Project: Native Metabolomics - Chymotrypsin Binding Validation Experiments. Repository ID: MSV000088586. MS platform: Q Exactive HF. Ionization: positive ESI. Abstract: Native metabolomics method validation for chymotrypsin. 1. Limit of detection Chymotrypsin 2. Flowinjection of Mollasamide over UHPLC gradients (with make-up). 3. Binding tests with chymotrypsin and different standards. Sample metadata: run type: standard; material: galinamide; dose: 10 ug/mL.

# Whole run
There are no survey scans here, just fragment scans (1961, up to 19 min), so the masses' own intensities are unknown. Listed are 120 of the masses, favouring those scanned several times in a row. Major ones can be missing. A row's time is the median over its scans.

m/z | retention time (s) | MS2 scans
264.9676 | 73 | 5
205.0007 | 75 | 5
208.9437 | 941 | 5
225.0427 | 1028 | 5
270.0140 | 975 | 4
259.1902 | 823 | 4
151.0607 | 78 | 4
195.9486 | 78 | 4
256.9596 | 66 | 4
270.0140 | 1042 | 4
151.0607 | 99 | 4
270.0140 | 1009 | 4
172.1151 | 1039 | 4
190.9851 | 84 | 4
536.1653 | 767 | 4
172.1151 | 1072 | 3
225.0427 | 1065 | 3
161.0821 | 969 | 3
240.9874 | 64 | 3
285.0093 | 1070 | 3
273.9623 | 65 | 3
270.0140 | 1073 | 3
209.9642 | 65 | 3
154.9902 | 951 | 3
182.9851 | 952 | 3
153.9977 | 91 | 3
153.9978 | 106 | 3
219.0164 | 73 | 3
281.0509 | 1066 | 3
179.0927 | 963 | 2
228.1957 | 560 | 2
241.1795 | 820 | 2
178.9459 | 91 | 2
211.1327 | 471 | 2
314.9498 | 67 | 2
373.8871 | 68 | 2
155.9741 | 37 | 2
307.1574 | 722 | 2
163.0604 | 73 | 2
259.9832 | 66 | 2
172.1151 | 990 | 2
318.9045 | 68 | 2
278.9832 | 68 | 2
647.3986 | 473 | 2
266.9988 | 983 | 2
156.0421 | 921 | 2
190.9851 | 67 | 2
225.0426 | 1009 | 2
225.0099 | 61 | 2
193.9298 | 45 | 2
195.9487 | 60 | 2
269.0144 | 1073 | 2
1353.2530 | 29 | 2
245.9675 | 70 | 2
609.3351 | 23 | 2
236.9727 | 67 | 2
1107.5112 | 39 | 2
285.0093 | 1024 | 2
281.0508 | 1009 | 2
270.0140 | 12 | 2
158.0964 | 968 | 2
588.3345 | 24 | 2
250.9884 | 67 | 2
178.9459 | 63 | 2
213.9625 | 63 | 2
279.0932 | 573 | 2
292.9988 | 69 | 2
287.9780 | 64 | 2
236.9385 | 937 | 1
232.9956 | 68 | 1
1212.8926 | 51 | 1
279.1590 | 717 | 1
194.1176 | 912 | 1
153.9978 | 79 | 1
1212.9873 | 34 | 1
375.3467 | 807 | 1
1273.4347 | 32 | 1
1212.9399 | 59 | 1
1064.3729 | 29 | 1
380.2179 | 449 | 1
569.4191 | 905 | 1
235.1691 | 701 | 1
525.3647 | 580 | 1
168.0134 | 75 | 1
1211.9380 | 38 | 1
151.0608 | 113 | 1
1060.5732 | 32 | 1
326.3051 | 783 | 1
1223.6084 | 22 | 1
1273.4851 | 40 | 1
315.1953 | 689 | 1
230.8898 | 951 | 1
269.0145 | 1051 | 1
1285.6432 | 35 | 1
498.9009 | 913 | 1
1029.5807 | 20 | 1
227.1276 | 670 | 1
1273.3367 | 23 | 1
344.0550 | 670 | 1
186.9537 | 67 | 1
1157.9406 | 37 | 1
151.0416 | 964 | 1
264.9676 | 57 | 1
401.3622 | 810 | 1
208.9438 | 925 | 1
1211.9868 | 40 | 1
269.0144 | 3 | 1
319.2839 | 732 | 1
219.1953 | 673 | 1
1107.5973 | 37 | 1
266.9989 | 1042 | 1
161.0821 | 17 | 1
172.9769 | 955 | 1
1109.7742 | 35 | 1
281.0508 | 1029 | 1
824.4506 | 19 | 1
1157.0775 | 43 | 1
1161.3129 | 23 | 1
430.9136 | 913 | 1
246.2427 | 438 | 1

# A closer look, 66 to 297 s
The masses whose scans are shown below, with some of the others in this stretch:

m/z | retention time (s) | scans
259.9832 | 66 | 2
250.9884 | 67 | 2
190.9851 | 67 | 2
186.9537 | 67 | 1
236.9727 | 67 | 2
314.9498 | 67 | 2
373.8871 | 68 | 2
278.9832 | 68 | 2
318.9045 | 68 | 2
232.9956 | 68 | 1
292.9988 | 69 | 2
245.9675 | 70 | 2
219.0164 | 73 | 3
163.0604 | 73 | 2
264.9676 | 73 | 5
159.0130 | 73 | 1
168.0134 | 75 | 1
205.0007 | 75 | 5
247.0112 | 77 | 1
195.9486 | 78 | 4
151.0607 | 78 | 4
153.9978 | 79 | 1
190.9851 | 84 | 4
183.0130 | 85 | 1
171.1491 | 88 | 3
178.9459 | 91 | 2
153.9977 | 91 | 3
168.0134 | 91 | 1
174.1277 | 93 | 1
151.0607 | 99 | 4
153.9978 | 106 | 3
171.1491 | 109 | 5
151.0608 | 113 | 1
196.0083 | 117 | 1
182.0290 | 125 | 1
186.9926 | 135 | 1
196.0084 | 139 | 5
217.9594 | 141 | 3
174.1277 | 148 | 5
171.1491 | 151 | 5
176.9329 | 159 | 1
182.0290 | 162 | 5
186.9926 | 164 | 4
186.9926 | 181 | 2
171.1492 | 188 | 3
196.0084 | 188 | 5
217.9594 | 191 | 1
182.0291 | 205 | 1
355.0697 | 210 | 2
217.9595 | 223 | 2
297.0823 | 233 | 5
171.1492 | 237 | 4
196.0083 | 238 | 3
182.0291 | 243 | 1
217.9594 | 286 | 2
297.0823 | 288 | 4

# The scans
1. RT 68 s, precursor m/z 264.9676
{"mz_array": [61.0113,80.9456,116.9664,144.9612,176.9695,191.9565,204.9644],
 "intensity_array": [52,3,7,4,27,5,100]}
Reads as inorganic or metal-containing ion. Estimated probability 0.80.

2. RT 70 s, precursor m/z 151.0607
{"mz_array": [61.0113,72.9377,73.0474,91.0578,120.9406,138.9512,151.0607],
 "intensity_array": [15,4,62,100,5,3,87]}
Fragments: 91.0578 C4H11S+, 61.0113 C2H5S+. Ion formula probably C6H15S2+. Estimated probability 0.59.
Structure candidates for C6H15S2 [M]+, most likely first:
CCC[S+](C)CCS (in silico) 0.17
other 0.83

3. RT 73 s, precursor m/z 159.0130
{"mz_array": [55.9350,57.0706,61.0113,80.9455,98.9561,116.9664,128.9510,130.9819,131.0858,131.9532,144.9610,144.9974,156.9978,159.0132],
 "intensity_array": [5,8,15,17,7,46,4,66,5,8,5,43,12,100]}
Reads as inorganic or metal-containing ion. Estimated probability 0.80.

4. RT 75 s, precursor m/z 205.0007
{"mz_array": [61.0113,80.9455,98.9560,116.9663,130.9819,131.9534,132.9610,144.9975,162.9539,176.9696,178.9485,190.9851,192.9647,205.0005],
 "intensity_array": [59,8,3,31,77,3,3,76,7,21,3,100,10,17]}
Reads as inorganic or metal-containing ion. Estimated probability 0.80.

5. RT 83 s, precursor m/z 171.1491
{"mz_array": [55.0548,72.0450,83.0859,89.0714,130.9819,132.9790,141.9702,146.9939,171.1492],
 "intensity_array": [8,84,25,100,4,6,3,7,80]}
Peaks explained: 89.0714 C3H9N2O+, 72.0450 C3H6NO+. C9H19N2O+; most likely C9H18N2O as [M+H]+. No structure assigned. Estimated probability 0.89.
Structure candidates for C9H18N2O [M+H]+, most likely first:
3-Cyclohexyl-1,1-dimethylurea, CN(C)C(=O)NC1CCCCC1 0.23
other 0.77

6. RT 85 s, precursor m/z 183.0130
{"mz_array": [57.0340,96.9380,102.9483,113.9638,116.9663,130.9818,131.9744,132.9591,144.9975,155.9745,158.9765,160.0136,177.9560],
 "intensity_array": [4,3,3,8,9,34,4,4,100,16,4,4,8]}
Reads as inorganic or metal-containing ion. Estimated probability 0.65.

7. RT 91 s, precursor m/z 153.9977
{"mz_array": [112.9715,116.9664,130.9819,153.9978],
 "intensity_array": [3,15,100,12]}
Reads as inorganic or metal-containing ion. Estimated probability 0.80.

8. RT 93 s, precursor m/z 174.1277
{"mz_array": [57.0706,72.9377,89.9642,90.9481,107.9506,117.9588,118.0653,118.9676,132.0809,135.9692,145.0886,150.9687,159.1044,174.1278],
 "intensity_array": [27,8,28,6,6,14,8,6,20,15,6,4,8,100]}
Losses from the precursor: C3H6 to 132.0809, C4H8 to 118.0653. Ion formula C12H16N+; adduct and structure open.

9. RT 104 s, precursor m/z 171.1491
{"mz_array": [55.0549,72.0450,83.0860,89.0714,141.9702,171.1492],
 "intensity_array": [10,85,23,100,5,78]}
C9H19N2O+; most likely C9H18N2O as [M+H]+. No structure assigned. Estimated probability 0.89.
Structure candidates for C9H18N2O [M+H]+, most likely first:
3-Cyclohexyl-1,1-dimethylurea, CN(C)C(=O)NC1CCCCC1 0.24
other 0.76

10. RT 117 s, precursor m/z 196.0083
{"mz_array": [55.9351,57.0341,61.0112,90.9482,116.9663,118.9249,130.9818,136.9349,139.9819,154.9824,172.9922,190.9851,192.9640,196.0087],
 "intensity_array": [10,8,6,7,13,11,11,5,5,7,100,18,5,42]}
Reads as inorganic or metal-containing ion. Estimated probability 0.80.

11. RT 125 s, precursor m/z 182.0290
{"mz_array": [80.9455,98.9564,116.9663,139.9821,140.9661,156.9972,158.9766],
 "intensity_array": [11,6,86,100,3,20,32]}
Reads as inorganic or metal-containing ion. Estimated probability 0.80.

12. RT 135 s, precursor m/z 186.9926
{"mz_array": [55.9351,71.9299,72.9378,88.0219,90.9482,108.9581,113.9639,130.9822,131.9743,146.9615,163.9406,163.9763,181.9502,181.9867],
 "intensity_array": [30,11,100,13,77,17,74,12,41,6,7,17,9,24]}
Reads as inorganic or metal-containing ion. Estimated probability 0.80.

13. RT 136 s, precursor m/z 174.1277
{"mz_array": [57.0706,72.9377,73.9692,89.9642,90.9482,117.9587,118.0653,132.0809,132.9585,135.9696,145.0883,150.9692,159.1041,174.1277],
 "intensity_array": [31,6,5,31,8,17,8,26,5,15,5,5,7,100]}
Losses from the precursor: C3H6 to 132.0809, C4H8 to 118.0653. Likely 2,2,4-Trimethyl-1,2-dihydroquinoline, CC1=CC(C)(C)Nc2ccccc21 (C12H15N, [M+H]+).

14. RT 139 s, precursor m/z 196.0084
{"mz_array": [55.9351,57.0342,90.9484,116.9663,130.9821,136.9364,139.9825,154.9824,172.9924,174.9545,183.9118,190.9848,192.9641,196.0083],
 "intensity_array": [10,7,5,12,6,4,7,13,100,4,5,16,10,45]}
Reads as inorganic or metal-containing ion. Estimated probability 0.80.

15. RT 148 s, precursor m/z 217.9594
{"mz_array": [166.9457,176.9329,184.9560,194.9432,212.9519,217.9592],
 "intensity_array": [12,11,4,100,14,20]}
Reads as inorganic or metal-containing ion. Estimated probability 0.80.

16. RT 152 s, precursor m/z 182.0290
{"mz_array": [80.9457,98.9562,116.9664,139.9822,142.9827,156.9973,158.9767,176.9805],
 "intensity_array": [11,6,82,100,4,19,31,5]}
Reads as inorganic or metal-containing ion. Estimated probability 0.80.

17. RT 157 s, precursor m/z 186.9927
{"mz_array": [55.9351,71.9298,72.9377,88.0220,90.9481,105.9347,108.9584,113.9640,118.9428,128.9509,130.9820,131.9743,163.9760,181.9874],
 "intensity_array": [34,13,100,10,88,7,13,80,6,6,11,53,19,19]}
Reads as inorganic or metal-containing ion. Estimated probability 0.80.

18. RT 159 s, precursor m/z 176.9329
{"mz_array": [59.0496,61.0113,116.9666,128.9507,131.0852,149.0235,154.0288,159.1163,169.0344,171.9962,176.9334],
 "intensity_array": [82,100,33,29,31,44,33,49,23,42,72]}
Unknown.

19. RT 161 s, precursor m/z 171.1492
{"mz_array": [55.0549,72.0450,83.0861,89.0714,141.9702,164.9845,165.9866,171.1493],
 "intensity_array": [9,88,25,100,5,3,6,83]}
C9H19N2O+; most likely C9H18N2O as [M+H]+. No structure assigned. Estimated probability 0.89.
Structure candidates for C9H18N2O [M+H]+, most likely first:
3-Cyclohexyl-1,1-dimethylurea, CN(C)C(=O)NC1CCCCC1 0.23
other 0.77

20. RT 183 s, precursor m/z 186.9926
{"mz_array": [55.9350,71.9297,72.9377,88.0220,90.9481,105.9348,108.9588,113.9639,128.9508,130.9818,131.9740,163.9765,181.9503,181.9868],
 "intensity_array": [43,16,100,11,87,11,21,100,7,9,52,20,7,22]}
Reads as inorganic or metal-containing ion. Estimated probability 0.80.

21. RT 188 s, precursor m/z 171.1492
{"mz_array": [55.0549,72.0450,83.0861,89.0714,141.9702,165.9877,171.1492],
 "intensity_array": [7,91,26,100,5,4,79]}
C9H19N2O+; most likely C9H18N2O as [M+H]+. No structure assigned. Estimated probability 0.89.
Structure candidates for C9H18N2O [M+H]+, most likely first:
3-Cyclohexyl-1,1-dimethylurea, CN(C)C(=O)NC1CCCCC1 0.24
other 0.76

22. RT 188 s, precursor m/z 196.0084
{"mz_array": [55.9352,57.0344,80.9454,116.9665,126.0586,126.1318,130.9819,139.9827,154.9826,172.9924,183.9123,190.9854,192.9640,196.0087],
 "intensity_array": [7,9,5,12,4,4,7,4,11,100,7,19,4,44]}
Reads as inorganic or metal-containing ion. Estimated probability 0.80.

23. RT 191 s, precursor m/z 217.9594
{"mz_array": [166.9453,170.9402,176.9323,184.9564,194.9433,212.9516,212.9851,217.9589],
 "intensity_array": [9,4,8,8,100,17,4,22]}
Reads as inorganic or metal-containing ion. Estimated probability 0.80.

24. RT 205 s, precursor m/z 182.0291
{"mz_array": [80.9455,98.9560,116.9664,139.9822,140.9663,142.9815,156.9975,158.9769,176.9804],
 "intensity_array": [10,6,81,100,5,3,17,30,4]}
Reads as inorganic or metal-containing ion. Estimated probability 0.80.

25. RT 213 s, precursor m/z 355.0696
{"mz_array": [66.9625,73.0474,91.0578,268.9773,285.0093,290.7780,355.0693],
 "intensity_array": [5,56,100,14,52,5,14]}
Reads as siloxane background ion. Estimated probability 0.95.

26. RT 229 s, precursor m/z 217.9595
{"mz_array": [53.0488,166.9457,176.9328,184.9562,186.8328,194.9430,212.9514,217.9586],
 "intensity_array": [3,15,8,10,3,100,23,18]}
Reads as inorganic or metal-containing ion. Estimated probability 0.80.

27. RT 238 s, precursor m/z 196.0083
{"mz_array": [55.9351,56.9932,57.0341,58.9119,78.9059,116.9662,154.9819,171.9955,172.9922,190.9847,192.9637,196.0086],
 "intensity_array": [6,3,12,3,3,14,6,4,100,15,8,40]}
Reads as inorganic or metal-containing ion. Estimated probability 0.80.

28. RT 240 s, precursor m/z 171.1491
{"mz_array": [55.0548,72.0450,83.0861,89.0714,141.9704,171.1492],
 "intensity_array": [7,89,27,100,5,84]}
Fragments: 89.0714 C3H9N2O+, 83.0861 C6H11+, 72.0450 C3H6NO+, 55.0548 C4H7+. C9H19N2O+; most likely C9H18N2O as [M+H]+. No structure assigned. Estimated probability 0.90.
Structure candidates for C9H18N2O [M+H]+, most likely first:
3-Cyclohexyl-1,1-dimethylurea, CN(C)C(=O)NC1CCCCC1 0.24
other 0.76

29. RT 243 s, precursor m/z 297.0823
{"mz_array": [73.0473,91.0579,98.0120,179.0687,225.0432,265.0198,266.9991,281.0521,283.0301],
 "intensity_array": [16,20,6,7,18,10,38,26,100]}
Likely iron adduct ion: FeC10H25O4S+. Estimated probability 0.68.

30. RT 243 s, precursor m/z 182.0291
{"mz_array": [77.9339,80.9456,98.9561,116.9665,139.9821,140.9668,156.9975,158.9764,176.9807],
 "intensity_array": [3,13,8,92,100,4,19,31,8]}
Reads as inorganic or metal-containing ion. Estimated probability 0.80.

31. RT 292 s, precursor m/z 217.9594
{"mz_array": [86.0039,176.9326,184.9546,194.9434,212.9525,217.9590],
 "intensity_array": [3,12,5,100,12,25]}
Reads as inorganic or metal-containing ion. Estimated probability 0.80.

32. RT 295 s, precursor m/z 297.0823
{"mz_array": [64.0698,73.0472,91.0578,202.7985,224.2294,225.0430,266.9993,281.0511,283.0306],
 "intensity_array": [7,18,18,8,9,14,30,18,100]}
Likely iron adduct ion: FeC10H25O4S+. Estimated probability 0.68.

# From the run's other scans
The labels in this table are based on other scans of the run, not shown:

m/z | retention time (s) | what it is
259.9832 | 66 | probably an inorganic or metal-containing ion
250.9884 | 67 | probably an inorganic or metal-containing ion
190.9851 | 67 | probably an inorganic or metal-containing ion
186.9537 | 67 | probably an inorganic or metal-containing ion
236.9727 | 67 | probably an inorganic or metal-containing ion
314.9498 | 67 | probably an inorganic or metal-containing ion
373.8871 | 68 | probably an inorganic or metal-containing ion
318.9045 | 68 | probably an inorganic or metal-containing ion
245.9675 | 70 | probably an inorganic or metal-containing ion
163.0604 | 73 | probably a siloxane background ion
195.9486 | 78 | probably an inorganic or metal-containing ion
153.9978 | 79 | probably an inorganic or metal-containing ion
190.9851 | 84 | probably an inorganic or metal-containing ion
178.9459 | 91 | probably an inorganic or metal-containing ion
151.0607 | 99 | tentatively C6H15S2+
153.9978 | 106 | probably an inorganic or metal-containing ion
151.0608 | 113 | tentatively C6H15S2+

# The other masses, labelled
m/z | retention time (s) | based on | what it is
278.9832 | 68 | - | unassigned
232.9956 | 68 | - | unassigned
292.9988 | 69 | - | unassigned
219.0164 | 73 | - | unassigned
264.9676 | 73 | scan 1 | probably an inorganic or metal-containing ion
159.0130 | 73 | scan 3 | probably an inorganic or metal-containing ion
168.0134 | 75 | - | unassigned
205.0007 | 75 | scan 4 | probably an inorganic or metal-containing ion
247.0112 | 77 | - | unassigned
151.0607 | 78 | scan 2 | tentatively C6H15S2+
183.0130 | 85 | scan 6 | probably an inorganic or metal-containing ion
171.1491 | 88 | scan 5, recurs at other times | probably C9H18N2O [M+H]+ (perhaps background, or a peak's tail)
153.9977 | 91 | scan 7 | probably an inorganic or metal-containing ion
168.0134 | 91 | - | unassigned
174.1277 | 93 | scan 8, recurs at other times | probably C12H16N+ (perhaps background, or a peak's tail)
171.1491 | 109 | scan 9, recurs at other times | probably C9H18N2O [M+H]+ (perhaps background, or a peak's tail)
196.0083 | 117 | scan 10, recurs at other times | probably an inorganic or metal-containing ion (perhaps background, or a peak's tail)
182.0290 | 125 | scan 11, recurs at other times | probably an inorganic or metal-containing ion (perhaps background, or a peak's tail)
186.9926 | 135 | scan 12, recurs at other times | probably an inorganic or metal-containing ion (perhaps background, or a peak's tail)
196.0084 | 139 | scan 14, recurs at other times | probably an inorganic or metal-containing ion (perhaps background, or a peak's tail)
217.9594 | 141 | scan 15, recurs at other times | probably an inorganic or metal-containing ion (perhaps background, or a peak's tail)
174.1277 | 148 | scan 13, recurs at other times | likely 2,2,4-Trimethyl-1,2-dihydroquinoline, C12H15N [M+H]+, usually a lab contaminant (perhaps background, or a peak's tail)
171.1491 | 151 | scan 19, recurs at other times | probably C9H18N2O [M+H]+ (perhaps background, or a peak's tail)
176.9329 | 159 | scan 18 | unassigned
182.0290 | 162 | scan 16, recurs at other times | probably an inorganic or metal-containing ion (perhaps background, or a peak's tail)
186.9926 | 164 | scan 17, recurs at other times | probably an inorganic or metal-containing ion (perhaps background, or a peak's tail)
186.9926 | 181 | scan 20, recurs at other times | probably an inorganic or metal-containing ion (perhaps background, or a peak's tail)
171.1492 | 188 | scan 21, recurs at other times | probably C9H18N2O [M+H]+ (perhaps background, or a peak's tail)
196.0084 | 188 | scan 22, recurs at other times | probably an inorganic or metal-containing ion (perhaps background, or a peak's tail)
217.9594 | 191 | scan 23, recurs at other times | probably an inorganic or metal-containing ion (perhaps background, or a peak's tail)
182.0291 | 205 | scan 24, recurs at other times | probably an inorganic or metal-containing ion (perhaps background, or a peak's tail)
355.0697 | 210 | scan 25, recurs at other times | probably a siloxane background ion (perhaps background, or a peak's tail)
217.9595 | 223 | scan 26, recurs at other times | probably an inorganic or metal-containing ion (perhaps background, or a peak's tail)
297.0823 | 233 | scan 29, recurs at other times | probably an iron adduct ion (perhaps background, or a peak's tail)
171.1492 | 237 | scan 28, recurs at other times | probably C9H18N2O [M+H]+ (perhaps background, or a peak's tail)
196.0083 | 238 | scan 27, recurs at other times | probably an inorganic or metal-containing ion (perhaps background, or a peak's tail)
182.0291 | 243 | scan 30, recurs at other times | probably an inorganic or metal-containing ion (perhaps background, or a peak's tail)
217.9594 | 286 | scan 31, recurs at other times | probably an inorganic or metal-containing ion (perhaps background, or a peak's tail)
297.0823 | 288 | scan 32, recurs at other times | probably an iron adduct ion (perhaps background, or a peak's tail)